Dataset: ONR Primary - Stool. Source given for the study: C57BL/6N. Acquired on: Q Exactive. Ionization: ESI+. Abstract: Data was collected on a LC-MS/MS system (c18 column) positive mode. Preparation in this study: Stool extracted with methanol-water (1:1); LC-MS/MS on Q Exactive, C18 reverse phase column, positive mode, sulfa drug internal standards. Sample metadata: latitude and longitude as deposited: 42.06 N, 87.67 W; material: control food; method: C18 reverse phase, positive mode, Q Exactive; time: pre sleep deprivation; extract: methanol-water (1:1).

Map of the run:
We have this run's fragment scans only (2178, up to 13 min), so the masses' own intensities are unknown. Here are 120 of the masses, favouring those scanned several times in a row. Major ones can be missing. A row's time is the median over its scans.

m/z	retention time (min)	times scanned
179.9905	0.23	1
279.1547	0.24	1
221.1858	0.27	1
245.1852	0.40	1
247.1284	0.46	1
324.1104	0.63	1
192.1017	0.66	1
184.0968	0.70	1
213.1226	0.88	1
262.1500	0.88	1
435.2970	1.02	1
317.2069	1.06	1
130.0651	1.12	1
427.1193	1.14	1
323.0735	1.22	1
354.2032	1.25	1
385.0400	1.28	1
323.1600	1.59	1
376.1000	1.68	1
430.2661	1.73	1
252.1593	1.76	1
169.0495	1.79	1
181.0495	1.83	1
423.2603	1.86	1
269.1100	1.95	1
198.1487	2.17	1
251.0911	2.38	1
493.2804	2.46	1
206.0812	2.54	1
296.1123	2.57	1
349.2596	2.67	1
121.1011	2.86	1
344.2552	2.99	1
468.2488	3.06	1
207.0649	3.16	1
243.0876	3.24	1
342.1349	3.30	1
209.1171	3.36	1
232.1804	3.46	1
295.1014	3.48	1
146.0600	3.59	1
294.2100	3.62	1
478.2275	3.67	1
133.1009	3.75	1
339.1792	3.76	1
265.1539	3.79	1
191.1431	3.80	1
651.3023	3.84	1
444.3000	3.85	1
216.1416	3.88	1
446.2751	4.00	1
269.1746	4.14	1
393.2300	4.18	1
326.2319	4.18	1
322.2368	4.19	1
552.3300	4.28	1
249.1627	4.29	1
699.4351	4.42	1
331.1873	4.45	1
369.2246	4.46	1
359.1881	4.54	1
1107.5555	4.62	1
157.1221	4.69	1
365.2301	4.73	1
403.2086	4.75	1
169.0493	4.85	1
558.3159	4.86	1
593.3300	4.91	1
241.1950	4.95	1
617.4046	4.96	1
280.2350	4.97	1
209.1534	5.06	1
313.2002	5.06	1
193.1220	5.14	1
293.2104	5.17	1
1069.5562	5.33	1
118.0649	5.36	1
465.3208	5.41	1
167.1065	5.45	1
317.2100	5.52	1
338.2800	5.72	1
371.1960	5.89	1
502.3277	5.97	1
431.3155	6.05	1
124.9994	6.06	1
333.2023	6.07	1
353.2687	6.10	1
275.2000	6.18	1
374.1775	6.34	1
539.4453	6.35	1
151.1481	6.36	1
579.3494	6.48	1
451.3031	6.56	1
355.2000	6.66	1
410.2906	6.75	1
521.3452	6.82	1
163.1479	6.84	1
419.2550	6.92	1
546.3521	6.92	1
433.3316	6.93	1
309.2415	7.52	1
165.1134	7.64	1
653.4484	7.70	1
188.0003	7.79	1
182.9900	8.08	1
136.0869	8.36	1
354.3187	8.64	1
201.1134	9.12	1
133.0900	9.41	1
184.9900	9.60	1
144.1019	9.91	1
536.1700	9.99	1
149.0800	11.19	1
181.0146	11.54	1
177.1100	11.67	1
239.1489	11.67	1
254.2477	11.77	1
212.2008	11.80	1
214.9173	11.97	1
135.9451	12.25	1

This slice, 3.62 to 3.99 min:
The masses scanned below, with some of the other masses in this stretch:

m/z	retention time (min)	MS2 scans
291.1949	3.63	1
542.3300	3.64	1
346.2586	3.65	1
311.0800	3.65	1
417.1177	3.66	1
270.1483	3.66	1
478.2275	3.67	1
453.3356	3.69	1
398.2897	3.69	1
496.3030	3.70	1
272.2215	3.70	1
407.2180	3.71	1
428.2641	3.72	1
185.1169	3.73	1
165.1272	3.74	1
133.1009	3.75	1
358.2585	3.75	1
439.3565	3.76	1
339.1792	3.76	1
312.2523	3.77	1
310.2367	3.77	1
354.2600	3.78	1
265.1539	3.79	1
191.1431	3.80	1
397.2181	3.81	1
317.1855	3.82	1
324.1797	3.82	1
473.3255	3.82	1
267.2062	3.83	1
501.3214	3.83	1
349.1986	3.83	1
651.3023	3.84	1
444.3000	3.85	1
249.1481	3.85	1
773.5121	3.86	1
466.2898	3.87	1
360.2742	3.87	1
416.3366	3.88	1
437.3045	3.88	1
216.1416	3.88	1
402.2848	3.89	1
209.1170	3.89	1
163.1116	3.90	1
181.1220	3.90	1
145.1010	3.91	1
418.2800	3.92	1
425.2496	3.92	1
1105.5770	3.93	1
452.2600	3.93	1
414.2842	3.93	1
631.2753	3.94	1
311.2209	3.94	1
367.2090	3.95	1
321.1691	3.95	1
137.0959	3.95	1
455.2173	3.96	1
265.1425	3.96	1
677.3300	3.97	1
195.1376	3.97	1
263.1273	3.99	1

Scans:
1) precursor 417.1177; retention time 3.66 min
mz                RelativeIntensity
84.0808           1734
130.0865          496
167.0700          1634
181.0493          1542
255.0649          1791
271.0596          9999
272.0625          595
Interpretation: Precursor loses C6H10O4 to 271.0596, C6H10O5 to 255.0649. By mass alone: 84.0808 C5H10N+. No formula scored well. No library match.

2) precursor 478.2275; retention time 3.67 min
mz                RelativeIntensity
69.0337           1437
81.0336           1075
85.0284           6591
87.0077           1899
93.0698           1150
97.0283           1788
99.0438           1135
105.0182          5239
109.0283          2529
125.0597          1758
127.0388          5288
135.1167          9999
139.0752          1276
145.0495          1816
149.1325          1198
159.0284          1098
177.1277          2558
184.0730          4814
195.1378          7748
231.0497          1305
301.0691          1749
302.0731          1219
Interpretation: The ion is best explained as C21H36NO11+.
Assigned peaks:
  231.0497 C9H11O7+
  195.1378 C12H19O2+
  177.1277 C12H17O+
  159.0284 C6H7O5+
  149.1325 C11H17+
  145.0495 C6H9O4+
  139.0752 C8H11O2+
  135.1167 C10H15+
  127.0388 C6H7O3+
  125.0597 C7H9O2+
  109.0283 C6H5O2+
  105.0182 C3H5O4+
  99.0438 C5H7O2+
  97.0283 C5H5O2+
  93.0698 C7H9+
  87.0077 C3H3O3+
  85.0284 C4H5O2+
  81.0336 C5H5O+
  69.0337 C4H5O+

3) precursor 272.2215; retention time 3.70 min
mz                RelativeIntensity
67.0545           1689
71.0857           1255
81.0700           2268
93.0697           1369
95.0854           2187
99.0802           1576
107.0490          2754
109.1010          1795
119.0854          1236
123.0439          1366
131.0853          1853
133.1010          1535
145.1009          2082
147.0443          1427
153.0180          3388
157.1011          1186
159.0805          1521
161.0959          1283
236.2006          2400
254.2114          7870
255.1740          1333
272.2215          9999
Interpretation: Ion formula C15H30NO3+; adduct and structure open. Confidence 0.96.
Assigned peaks:
  272.2215 C15H30NO3+ (precursor)
  254.2114 C15H28NO2+ (loss of H2O)
  236.2006 C15H26NO+ (loss of 2 H2O)
  145.1009 C11H13+
  133.1010 C10H13+
  131.0853 C10H11+
  123.0439 C7H7O2+
  119.0854 C9H11+
  109.1010 C8H13+ (loss of C7H17NO3)
  107.0490 C7H7O+
  99.0802 C6H11O+ (loss of C9H19NO2)
  95.0854 C7H11+ (loss of C8H19NO3)
  93.0697 C7H9+
  81.0700 C6H9+ (loss of C9H21NO3)
  71.0857 C5H11+
  67.0545 C5H7+

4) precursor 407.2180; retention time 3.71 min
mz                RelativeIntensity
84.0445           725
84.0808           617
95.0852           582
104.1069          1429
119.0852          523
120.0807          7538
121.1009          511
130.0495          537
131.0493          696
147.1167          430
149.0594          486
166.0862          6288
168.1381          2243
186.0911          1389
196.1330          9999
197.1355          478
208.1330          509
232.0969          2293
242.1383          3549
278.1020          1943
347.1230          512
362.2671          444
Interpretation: By mass alone: 168.1381 C10H18NO+, 130.0495 C5H8NO3+, 121.1009 C9H13+, 120.0807 C8H10N+, 119.0852 C9H11+, 104.1069 C5H14NO+, 95.0852 C7H11+, 84.0808 C5H10N+, 84.0445 C4H6NO+. Candidate ion formulas, none certain: C21H31N2O6+ 0.20. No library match.

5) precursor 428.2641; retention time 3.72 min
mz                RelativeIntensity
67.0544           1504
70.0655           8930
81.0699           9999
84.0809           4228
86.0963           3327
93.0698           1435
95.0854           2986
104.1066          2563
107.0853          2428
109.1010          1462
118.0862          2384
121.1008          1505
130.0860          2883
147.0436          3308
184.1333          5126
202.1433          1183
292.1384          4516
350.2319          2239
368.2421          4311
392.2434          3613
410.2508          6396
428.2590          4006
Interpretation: Ion formula C22H38NO7+; adduct and structure open. Confidence 0.99.
Assigned peaks:
  428.2590 C22H38NO7+ (precursor)
  392.2434 C22H34NO5+ (loss of 2 H2O)
  368.2421 C20H34NO5+ (loss of C2H4O2)
  350.2319 C20H32NO4+ (loss of C2H6O3)
  292.1384 C12H22NO7+ (loss of C10H16)
  202.1433 C10H20NO3+
  184.1333 C10H18NO2+
  147.0436 C9H7O2+
  130.0860 C6H12NO2+
  121.1008 C9H13+
  118.0862 C5H12NO2+
  109.1010 C8H13+
  107.0853 C8H11+
  104.1066 C5H14NO+
  95.0854 C7H11+
  93.0698 C7H9+
  86.0963 C5H12N+
  84.0809 C5H10N+
  81.0699 C6H9+
  70.0655 C4H8N+
  67.0544 C5H7+

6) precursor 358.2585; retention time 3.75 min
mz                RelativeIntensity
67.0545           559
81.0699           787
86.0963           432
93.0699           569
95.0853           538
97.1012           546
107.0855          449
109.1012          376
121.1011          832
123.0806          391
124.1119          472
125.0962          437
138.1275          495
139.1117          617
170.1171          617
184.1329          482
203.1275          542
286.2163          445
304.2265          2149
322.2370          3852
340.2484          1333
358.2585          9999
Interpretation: Likely formula C19H35NO5 ([M+H]+, ion C19H36NO5+). Confidence 0.74.
Assigned peaks:
  358.2585 C19H36NO5+ (precursor)
  340.2484 C19H34NO4+ (loss of H2O)
  322.2370 C19H32NO3+ (loss of 2 H2O)
  304.2265 C19H30NO2+ (loss of 3 H2O)
  286.2163 C19H28NO+
  203.1275 C10H19O4+ (loss of C9H17NO)
  184.1329 C10H18NO2+ (loss of C9H18O3)
  170.1171 C9H16NO2+ (loss of C10H20O3)
  139.1117 C9H15O+
  138.1275 C9H16N+
  125.0962 C8H13O+
  124.1119 C8H14N+
  123.0806 C8H11O+
  121.1011 C9H13+
  109.1012 C8H13+
  107.0855 C8H11+
  97.1012 C7H13+
  95.0853 C7H11+
  93.0699 C7H9+
  86.0963 C5H12N+
  81.0699 C6H9+
  67.0545 C5H7+

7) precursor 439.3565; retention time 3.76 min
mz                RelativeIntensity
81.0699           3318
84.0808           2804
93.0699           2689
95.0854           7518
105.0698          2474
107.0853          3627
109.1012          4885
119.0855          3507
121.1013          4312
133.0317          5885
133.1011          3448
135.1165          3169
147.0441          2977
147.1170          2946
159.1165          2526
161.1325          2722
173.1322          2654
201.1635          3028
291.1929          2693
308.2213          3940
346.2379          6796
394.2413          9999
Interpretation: By mass alone: 173.1322 C13H17+, 161.1325 C12H17+, 159.1165 C12H15+, 147.1170 C11H15+, 135.1165 C10H15+, 133.1011 C10H13+, 121.1013 C9H13+, 119.0855 C9H11+, 109.1012 C8H13+, 107.0853 C8H11+, 105.0698 C8H9+, 95.0854 C7H11+, 93.0699 C7H9+, 84.0808 C5H10N+, 81.0699 C6H9+. No formula scored well. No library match.

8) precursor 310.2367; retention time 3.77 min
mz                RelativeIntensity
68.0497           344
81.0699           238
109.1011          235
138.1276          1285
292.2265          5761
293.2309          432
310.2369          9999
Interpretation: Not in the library, but it fragments like FA 18:3;O2 offset by -0.9840 = +HN -O. Likely C18H31NO3, observed as [M+H]+. Treat the relationship as a lead only.
Assigned peaks:
  310.2369 C18H32NO3+ (precursor)
  292.2265 C18H30NO2+ (loss of H2O)
  109.1011 C8H13+
  81.0699 C6H9+

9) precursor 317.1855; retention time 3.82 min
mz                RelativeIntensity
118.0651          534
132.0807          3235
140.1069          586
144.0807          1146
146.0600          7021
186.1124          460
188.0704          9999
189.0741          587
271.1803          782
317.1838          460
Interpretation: Likely formula C18H24N2O3 ([M+H]+, ion C18H25N2O3+). Confidence 1.00.
Assigned peaks:
  317.1838 C18H25N2O3+ (precursor)
  271.1803 C17H23N2O+ (loss of CH2O2)
  188.0704 C11H10NO2+ (loss of C7H15NO)
  186.1124 C9H16NO3+ (loss of C9H9N)
  146.0600 C9H8NO+ (loss of C9H17NO2)
  144.0807 C10H10N+ (loss of C8H15NO3)
  140.1069 C8H14NO+ (loss of C10H11NO2)
  132.0807 C9H10N+ (loss of C9H15NO3)
  118.0651 C8H8N+ (loss of C10H17NO3)

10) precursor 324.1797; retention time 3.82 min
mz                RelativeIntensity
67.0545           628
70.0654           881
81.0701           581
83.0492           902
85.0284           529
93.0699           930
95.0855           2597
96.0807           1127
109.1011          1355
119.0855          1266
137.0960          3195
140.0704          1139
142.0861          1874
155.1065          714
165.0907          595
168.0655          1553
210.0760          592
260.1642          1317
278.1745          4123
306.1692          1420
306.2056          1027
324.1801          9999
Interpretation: Likely formula C17H25NO5 ([M+H]+, ion C17H26NO5+). Confidence 0.78.
Assigned peaks:
  324.1801 C17H26NO5+ (precursor)
  306.1692 C17H24NO4+ (loss of H2O)
  278.1745 C16H24NO3+ (loss of CH2O2)
  260.1642 C16H22NO2+ (loss of CH2O2 + H2O)
  210.0760 C10H12NO4+ (loss of C7H14O)
  168.0655 C8H10NO3+ (loss of C9H16O2)
  165.0907 C10H13O2+ (loss of C7H13NO3)
  155.1065 C9H15O2+ (loss of C8H11NO3)
  142.0861 C7H12NO2+ (loss of C10H14O3)
  140.0704 C7H10NO2+ (loss of C10H16O3)
  137.0960 C9H13O+ (loss of C8H13NO4)
  119.0855 C9H11+
  109.1011 C8H13+
  96.0807 C6H10N+
  95.0855 C7H11+
  93.0699 C7H9+
  85.0284 C4H5O2+
  83.0492 C5H7O+
  81.0701 C6H9+
  70.0654 C4H8N+
  67.0545 C5H7+

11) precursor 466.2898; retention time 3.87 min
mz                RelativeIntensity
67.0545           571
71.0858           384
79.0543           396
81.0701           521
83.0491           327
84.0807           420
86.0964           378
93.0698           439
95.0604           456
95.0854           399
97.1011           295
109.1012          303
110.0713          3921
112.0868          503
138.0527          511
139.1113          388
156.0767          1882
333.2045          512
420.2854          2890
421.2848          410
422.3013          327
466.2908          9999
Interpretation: Ion formula probably C24H40N3O6+. Confidence 0.64.
Assigned peaks:
  466.2908 C24H40N3O6+ (precursor)
  422.3013 C23H40N3O4+ (loss of CO2)
  420.2854 C23H38N3O4+ (loss of CH2O2)
  333.2045 C18H27N3O3+•
  156.0767 C6H10N3O2+
  139.1113 C9H15O+
  112.0868 C5H10N3+
  110.0713 C5H8N3+
  109.1012 C8H13+
  97.1011 C7H13+
  95.0854 C7H11+
  95.0604 C5H7N2+
  93.0698 C7H9+
  86.0964 C5H12N+
  84.0807 C5H10N+
  83.0491 C5H7O+
  81.0701 C6H9+
  79.0543 C6H7+
  71.0858 C5H11+
  67.0545 C5H7+

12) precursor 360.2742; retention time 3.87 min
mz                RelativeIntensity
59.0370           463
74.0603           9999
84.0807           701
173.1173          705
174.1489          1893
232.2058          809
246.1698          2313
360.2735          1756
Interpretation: Ion formula probably C19H38NO5+. This scan alone may not settle the call. Confidence 0.72.
Assigned peaks:
  360.2735 C19H38NO5+ (precursor)
  246.1698 C12H24NO4+ (loss of C7H14O)
  232.2058 C16H26N+
  174.1489 C9H20NO2+ (loss of C10H18O3)
  173.1173 C9H17O3+ (loss of C10H21NO2)
  84.0807 C5H10N+
  74.0603 C3H8NO+

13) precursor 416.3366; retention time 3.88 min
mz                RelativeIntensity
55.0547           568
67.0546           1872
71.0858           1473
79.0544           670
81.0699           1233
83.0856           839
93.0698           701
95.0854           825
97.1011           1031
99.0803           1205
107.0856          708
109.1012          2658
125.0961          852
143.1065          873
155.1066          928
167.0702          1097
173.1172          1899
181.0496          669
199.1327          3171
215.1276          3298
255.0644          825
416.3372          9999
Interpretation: Ion formula probably C23H46NO5+. This scan alone may not settle the call. Confidence 0.54.
Assigned peaks:
  416.3372 C23H46NO5+ (precursor)
  215.1276 C11H19O4+
  199.1327 C11H19O3+
  173.1172 C9H17O3+
  167.0702 C9H11O3+
  155.1066 C9H15O2+
  143.1065 C8H15O2+
  125.0961 C8H13O+
  109.1012 C8H13+
  107.0856 C8H11+
  99.0803 C6H11O+
  97.1011 C7H13+
  95.0854 C7H11+
  93.0698 C7H9+
  83.0856 C6H11+
  81.0699 C6H9+
  79.0544 C6H7+
  71.0858 C5H11+
  67.0546 C5H7+
  55.0547 C4H7+

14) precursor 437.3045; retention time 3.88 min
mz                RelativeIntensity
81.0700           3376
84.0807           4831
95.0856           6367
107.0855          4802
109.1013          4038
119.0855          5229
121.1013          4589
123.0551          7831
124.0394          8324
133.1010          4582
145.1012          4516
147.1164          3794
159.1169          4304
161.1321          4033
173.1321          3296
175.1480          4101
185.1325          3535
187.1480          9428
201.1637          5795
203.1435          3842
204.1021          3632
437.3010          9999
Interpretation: By mass alone: 173.1321 C13H17+, 161.1321 C12H17+, 159.1169 C12H15+, 147.1164 C11H15+, 145.1012 C11H13+, 133.1010 C10H13+, 124.0394 C6H6NO2+, 123.0551 C6H7N2O+, 121.1013 C9H13+, 119.0855 C9H11+, 109.1013 C8H13+, 107.0855 C8H11+, 95.0856 C7H11+, 84.0807 C5H10N+, 81.0700 C6H9+. Candidate ion formulas, none certain: C21H45N2O5S+ 0.09. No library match.

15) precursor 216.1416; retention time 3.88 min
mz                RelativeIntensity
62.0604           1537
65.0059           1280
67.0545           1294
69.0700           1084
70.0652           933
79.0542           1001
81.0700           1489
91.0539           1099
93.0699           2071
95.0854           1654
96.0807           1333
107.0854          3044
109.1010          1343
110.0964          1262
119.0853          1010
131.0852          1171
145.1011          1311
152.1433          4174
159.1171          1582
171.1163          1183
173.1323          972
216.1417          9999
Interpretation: Likely formula C11H21NOS ([M+H]+, ion C11H22NOS+). Confidence 0.93.
Assigned peaks:
  216.1417 C11H22NOS+ (precursor)
  152.1433 C10H18N+ (loss of CH4OS)
  119.0853 C9H11+
  110.0964 C7H12N+ (loss of C4H10OS)
  109.1010 C8H13+ (loss of C3H9NOS)
  107.0854 C8H11+
  96.0807 C6H10N+ (loss of C5H12OS)
  95.0854 C7H11+ (loss of C4H11NOS)
  93.0699 C7H9+
  91.0539 C7H7+
  81.0700 C6H9+ (loss of C5H13NOS)
  79.0542 C6H7+
  70.0652 C4H8N+ (loss of C7H14OS)
  69.0700 C5H9+ (loss of C6H13NOS)
  67.0545 C5H7+ (loss of C6H15NOS)
  65.0059 CH5OS+ (loss of C10H17N)
  62.0604 C2H8NO+ (loss of C9H14S)

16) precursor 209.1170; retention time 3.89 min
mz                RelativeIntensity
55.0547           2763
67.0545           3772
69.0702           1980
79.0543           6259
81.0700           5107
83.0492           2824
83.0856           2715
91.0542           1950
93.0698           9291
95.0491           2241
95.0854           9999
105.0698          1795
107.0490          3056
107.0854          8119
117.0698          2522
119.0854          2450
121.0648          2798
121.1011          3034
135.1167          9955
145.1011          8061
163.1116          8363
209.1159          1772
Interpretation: Level 3: related to the [M+H]+ ion of Dihydroactinidiolide, CC1(C)CCCC2(C)OC(=O)C=C12, with +CO (+27.9949 Da). Likely C12H16O3, observed as [M+H]+. The scaffold is a hypothesis.
Assigned peaks:
  209.1159 C12H17O3+ (precursor)
  163.1116 C11H15O+ (loss of CH2O2)
  145.1011 C11H13+ (loss of CH2O2 + H2O)
  135.1167 C10H15+ (loss of C2H2O3)
  121.1011 C9H13+ (loss of C3H4O3)
  121.0648 C8H9O+ (loss of C4H8O2)
  119.0854 C9H11+ (loss of C3H6O3)
  117.0698 C9H9+ (loss of C3H8O3)
  107.0854 C8H11+ (loss of C4H6O3)
  107.0490 C7H7O+ (loss of C5H10O2)
  105.0698 C8H9+ (loss of C4H8O3)
  95.0854 C7H11+ (loss of C5H6O3)
  95.0491 C6H7O+ (loss of C6H10O2)
  93.0698 C7H9+ (loss of C5H8O3)
  91.0542 C7H7+ (loss of C5H10O3)
  83.0492 C5H7O+ (loss of C7H10O2)
  81.0700 C6H9+ (loss of C6H8O3)
  79.0543 C6H7+ (loss of C6H10O3)
  69.0702 C5H9+ (loss of C7H8O3)
  67.0545 C5H7+ (loss of C7H10O3)
  55.0547 C4H7+ (loss of C8H10O3)

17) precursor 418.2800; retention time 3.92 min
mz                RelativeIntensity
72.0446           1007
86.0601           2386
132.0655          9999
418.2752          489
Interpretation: Ion formula probably C21H40NO7+. This scan alone may not settle the call. Confidence 0.70.
Assigned peaks:
  418.2752 C21H40NO7+ (precursor)
  132.0655 C5H10NO3+
  86.0601 C4H8NO+
  72.0446 C3H6NO+

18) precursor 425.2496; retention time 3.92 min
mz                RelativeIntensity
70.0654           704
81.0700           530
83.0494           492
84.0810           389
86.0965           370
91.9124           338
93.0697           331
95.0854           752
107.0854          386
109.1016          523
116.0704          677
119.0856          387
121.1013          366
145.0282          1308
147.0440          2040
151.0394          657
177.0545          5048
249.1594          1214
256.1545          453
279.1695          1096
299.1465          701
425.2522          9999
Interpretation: By mass alone: 121.1013 C9H13+, 119.0856 C9H11+, 116.0704 C5H10NO2+, 109.1016 C8H13+, 107.0854 C8H11+, 95.0854 C7H11+, 93.0697 C7H9+, 86.0965 C5H12N+, 84.0810 C5H10N+, 83.0494 C5H7O+, 81.0700 C6H9+, 70.0654 C4H8N+. No formula scored well. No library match.

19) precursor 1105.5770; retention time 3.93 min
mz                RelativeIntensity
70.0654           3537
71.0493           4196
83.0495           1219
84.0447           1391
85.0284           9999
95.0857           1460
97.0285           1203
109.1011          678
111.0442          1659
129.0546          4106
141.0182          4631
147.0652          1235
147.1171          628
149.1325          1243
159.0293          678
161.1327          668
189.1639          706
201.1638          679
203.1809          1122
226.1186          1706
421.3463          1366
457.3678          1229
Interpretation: By mass alone: 161.1327 C12H17+, 149.1325 C11H17+, 147.1171 C11H15+, 147.0652 C6H11O4+, 141.0182 C6H5O4+, 129.0546 C6H9O3+, 111.0442 C6H7O2+, 109.1011 C8H13+, 97.0285 C5H5O2+, 95.0857 C7H11+, 85.0284 C4H5O2+, 84.0447 C4H6NO+, 83.0495 C5H7O+, 71.0493 C4H7O+, 70.0654 C4H8N+. No formula scored well. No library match.

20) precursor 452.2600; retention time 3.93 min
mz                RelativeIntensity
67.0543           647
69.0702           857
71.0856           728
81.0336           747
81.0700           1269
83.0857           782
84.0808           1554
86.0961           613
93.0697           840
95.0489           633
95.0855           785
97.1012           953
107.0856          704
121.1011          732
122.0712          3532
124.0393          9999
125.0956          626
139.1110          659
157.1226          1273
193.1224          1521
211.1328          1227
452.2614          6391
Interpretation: By mass alone: 157.1226 C9H17O2+, 125.0956 C8H13O+, 124.0393 C6H6NO2+, 122.0712 C6H8N3+, 121.1011 C9H13+, 107.0856 C8H11+, 97.1012 C7H13+, 95.0855 C7H11+, 95.0489 C6H7O+, 93.0697 C7H9+, 86.0961 C5H12N+, 84.0808 C5H10N+, 83.0857 C6H11+, 81.0700 C6H9+, 81.0336 C5H5O+, 71.0856 C5H11+, 69.0702 C5H9+, 67.0543 C5H7+. No formula scored well. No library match.

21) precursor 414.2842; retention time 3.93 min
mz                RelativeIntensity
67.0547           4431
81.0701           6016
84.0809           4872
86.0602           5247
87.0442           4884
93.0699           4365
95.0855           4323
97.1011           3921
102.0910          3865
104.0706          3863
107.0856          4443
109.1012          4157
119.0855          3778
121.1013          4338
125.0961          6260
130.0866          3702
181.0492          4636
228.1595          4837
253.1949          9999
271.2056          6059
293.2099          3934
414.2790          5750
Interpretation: Ion formula probably C22H40NO6+. This ion alone may not settle the call. Confidence 0.75.
Assigned peaks:
  293.2099 C18H29O3+ (loss of C4H11NO3)
  271.2056 C19H27O+
  253.1949 C19H25+
  228.1595 C12H22NO3+ (loss of C10H18O3)
  181.0492 C9H9O4+
  130.0866 C6H12NO2+
  125.0961 C8H13O+
  121.1013 C9H13+
  119.0855 C9H11+
  109.1012 C8H13+
  107.0856 C8H11+
  104.0706 C4H10NO2+
  102.0910 C5H12NO+
  97.1011 C7H13+
  95.0855 C7H11+
  93.0699 C7H9+
  87.0442 C4H7O2+
  86.0602 C4H8NO+
  84.0809 C5H10N+
  81.0701 C6H9+
  67.0547 C5H7+

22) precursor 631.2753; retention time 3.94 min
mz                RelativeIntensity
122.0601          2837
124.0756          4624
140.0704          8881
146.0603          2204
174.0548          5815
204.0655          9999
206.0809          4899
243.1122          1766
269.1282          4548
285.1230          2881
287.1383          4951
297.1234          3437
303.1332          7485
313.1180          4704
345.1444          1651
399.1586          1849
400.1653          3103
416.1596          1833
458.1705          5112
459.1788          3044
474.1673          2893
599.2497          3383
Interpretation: Tentatively C=CC1=C(C)C(=Cc2[nH]c(C3c4[nH]c(CC5NC(=O)C(C)=C5CCO)c(C)c4C(=O)C3C(=O)OC)c(CCC(=O)O)c2C)NC1=O or a related isomer (C34H38N4O8, [M+H]+). Confidence 0.50. Class: Tetrapyrroles and derivatives.
Structure candidates for C34H38N4O8 [M+H]+, most likely first:
  C=CC1=C(C)C(=Cc2[nH]c(C3c4[nH]c(CC5NC(=O)C(C)=C5CCO)c(C)c4C(=O)C3C(=O)OC)c(CCC(=O)O)c2C)NC1=O (40%)
  C=CC1=C(C)C(c2[nH]c(C3c4[nH]c(Cc5[nH]c(C=O)c(C)c5CCO)c(C)c4C(=O)C3C(=O)OC)c(CCC(=O)O)c2C)NC1=O (3%)
  something else (57%)
Assigned peaks:
  599.2497 C33H35N4O7+ (loss of CH4O)
  458.1705 C26H24N3O5+ (loss of C8H15NO3)
  416.1596 C24H22N3O4+
  400.1653 C24H22N3O3+
  399.1586 C26H23O4+
  345.1444 C18H21N2O5+
  313.1180 C17H17N2O4+
  303.1332 C16H19N2O4+
  297.1234 C17H17N2O3+
  287.1383 C16H19N2O3+
  285.1230 C16H17N2O3+
  269.1282 C16H17N2O2+
  243.1122 C14H15N2O2+
  206.0809 C11H12NO3+
  204.0655 C11H10NO3+
  174.0548 C10H8NO2+
  146.0603 C9H8NO+
  140.0704 C7H10NO2+
  124.0756 C7H10NO+
  122.0601 C7H8NO+

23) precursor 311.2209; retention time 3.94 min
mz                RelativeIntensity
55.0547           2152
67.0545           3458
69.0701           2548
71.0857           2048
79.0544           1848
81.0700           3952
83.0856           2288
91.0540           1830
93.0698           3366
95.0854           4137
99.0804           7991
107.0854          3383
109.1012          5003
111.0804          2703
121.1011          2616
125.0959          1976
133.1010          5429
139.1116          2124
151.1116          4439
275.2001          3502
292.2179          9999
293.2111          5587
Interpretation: Ion formula C18H31O4+; adduct and structure open. Confidence 1.00.
Assigned peaks:
  293.2111 C18H29O3+ (loss of H2O)
  275.2001 C18H27O2+ (loss of 2 H2O)
  151.1116 C10H15O+ (loss of C8H16O3)
  139.1116 C9H15O+ (loss of C9H16O3)
  133.1010 C10H13+ (loss of C8H18O4)
  125.0959 C8H13O+ (loss of C10H18O3)
  121.1011 C9H13+ (loss of C9H18O4)
  111.0804 C7H11O+
  109.1012 C8H13+
  107.0854 C8H11+
  99.0804 C6H11O+
  95.0854 C7H11+
  93.0698 C7H9+
  91.0540 C7H7+
  83.0856 C6H11+
  81.0700 C6H9+
  79.0544 C6H7+
  71.0857 C5H11+
  69.0701 C5H9+
  67.0545 C5H7+
  55.0547 C4H7+

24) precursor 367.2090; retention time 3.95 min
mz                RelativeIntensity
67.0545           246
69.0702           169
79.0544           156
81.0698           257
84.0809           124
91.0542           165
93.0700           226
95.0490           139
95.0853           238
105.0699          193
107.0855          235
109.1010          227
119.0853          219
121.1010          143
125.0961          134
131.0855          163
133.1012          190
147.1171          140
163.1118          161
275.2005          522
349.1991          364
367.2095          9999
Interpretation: Precursor loses H2O to 349.1991. By mass alone: 163.1118 C11H15O+, 147.1171 C11H15+, 133.1012 C10H13+, 131.0855 C10H11+, 125.0961 C8H13O+, 121.1010 C9H13+, 119.0853 C9H11+, 109.1010 C8H13+, 107.0855 C8H11+, 105.0699 C8H9+, 95.0853 C7H11+, 95.0490 C6H7O+, 93.0700 C7H9+, 91.0542 C7H7+, 84.0809 C5H10N+, 81.0698 C6H9+, 79.0544 C6H7+, 69.0702 C5H9+, 67.0545 C5H7+. No formula scored well. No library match.

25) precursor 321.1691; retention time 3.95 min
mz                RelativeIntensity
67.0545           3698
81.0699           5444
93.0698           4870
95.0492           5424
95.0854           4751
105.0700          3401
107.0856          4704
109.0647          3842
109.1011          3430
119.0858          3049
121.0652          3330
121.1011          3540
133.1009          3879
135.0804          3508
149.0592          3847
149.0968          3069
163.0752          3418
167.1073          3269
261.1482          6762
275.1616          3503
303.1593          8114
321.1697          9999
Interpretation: Ion formula C18H25O5+; adduct and structure open. Confidence 0.99.
Assigned peaks:
  321.1697 C18H25O5+ (precursor)
  303.1593 C18H23O4+ (loss of H2O)
  261.1482 C16H21O3+ (loss of C2H4O2)
  167.1073 C10H15O2+ (loss of C8H10O3)
  163.0752 C10H11O2+ (loss of C8H14O3)
  149.0968 C10H13O+ (loss of C8H12O4)
  149.0592 C9H9O2+ (loss of C9H16O3)
  135.0804 C9H11O+ (loss of C9H14O4)
  133.1009 C10H13+ (loss of C8H12O5)
  121.1011 C9H13+
  121.0652 C8H9O+
  119.0858 C9H11+
  109.1011 C8H13+
  109.0647 C7H9O+
  107.0856 C8H11+
  105.0700 C8H9+
  95.0854 C7H11+
  95.0492 C6H7O+
  93.0698 C7H9+
  81.0699 C6H9+
  67.0545 C5H7+

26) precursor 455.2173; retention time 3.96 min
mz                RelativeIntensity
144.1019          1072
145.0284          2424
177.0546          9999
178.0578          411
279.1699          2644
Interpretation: Likely formula C25H30N2O6 ([M+H]+, ion C25H31N2O6+). Confidence 0.98. Class: Cinnamic acids and derivatives.
Structure candidates for C25H30N2O6 [M+H]+, most likely first:
  COc1cc(C=CC(=O)NCCCCCNC(=O)C=Cc2ccc(O)c(OC)c2)ccc1O (in silico) (21%)
  something else (79%)
Assigned peaks:
  279.1699 C15H23N2O3+ (loss of C10H8O3)
  177.0546 C10H9O3+
  145.0284 C9H5O2+
  144.1019 C7H14NO2+

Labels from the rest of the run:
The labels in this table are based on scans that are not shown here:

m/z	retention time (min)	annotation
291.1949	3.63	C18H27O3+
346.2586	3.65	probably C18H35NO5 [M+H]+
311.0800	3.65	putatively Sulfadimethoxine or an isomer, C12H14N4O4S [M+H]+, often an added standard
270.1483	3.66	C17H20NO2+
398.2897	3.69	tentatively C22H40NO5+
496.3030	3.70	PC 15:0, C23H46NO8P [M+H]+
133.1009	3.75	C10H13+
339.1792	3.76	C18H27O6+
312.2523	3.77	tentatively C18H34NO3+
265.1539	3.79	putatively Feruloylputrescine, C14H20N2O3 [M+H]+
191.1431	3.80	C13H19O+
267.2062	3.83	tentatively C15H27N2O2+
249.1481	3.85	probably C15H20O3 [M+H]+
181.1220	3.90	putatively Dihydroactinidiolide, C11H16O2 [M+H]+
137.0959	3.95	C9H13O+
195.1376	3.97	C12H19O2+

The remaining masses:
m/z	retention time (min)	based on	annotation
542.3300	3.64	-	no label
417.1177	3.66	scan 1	no label
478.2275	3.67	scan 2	C21H36NO11+
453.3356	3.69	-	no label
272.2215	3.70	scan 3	C15H30NO3+
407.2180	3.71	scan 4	no label
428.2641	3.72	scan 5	C22H38NO7+
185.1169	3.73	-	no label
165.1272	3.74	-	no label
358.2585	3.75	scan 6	probably C19H35NO5 [M+H]+
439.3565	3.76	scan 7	no label
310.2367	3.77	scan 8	probably C18H31NO3 [M+H]+
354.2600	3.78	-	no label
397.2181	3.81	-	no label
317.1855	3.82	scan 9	probably C18H24N2O3 [M+H]+
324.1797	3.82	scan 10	probably C17H25NO5 [M+H]+
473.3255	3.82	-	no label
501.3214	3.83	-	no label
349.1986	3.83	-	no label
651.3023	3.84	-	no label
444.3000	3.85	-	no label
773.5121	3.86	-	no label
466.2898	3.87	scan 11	tentatively C24H40N3O6+
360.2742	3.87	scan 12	tentatively C19H38NO5+
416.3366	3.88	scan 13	tentatively C23H46NO5+
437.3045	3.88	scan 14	no label
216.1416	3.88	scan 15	probably C11H21NOS [M+H]+
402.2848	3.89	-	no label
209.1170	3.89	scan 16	probably C12H16O3 [M+H]+
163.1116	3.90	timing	probably [M+H-H2O]+ of the molecule that gives 181.1220 (putatively Dihydroactinidiolide)
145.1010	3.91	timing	probably [M+H-2H2O]+ of the molecule that gives 181.1220 (putatively Dihydroactinidiolide)
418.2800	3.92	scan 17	tentatively C21H40NO7+
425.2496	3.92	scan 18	no label
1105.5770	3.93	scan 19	no label
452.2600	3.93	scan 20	no label
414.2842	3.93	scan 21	tentatively C22H40NO6+
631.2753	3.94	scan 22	tentatively C=CC1=C(C)C(=Cc2[nH]c(C3c4[nH]c(CC5NC(=O)C(C)=C5CCO)c(C)c4C(=O)C3C(=O)OC)c(CCC(=O)O)c2C)NC1=O or an isomer, C34H38N4O8 [M+H]+
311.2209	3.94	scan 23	C18H31O4+
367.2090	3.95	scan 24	no label
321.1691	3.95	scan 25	C18H25O5+
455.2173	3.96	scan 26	probably C25H30N2O6 [M+H]+
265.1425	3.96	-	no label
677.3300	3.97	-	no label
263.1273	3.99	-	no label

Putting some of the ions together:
- At 3.90 min, 3 masses probably come from one molecule, putatively Dihydroactinidiolide (C11H16O2): 181.1220 [M+H]+, 163.1116 [M+H-H2O]+ and 145.1010 [M+H-2H2O]+.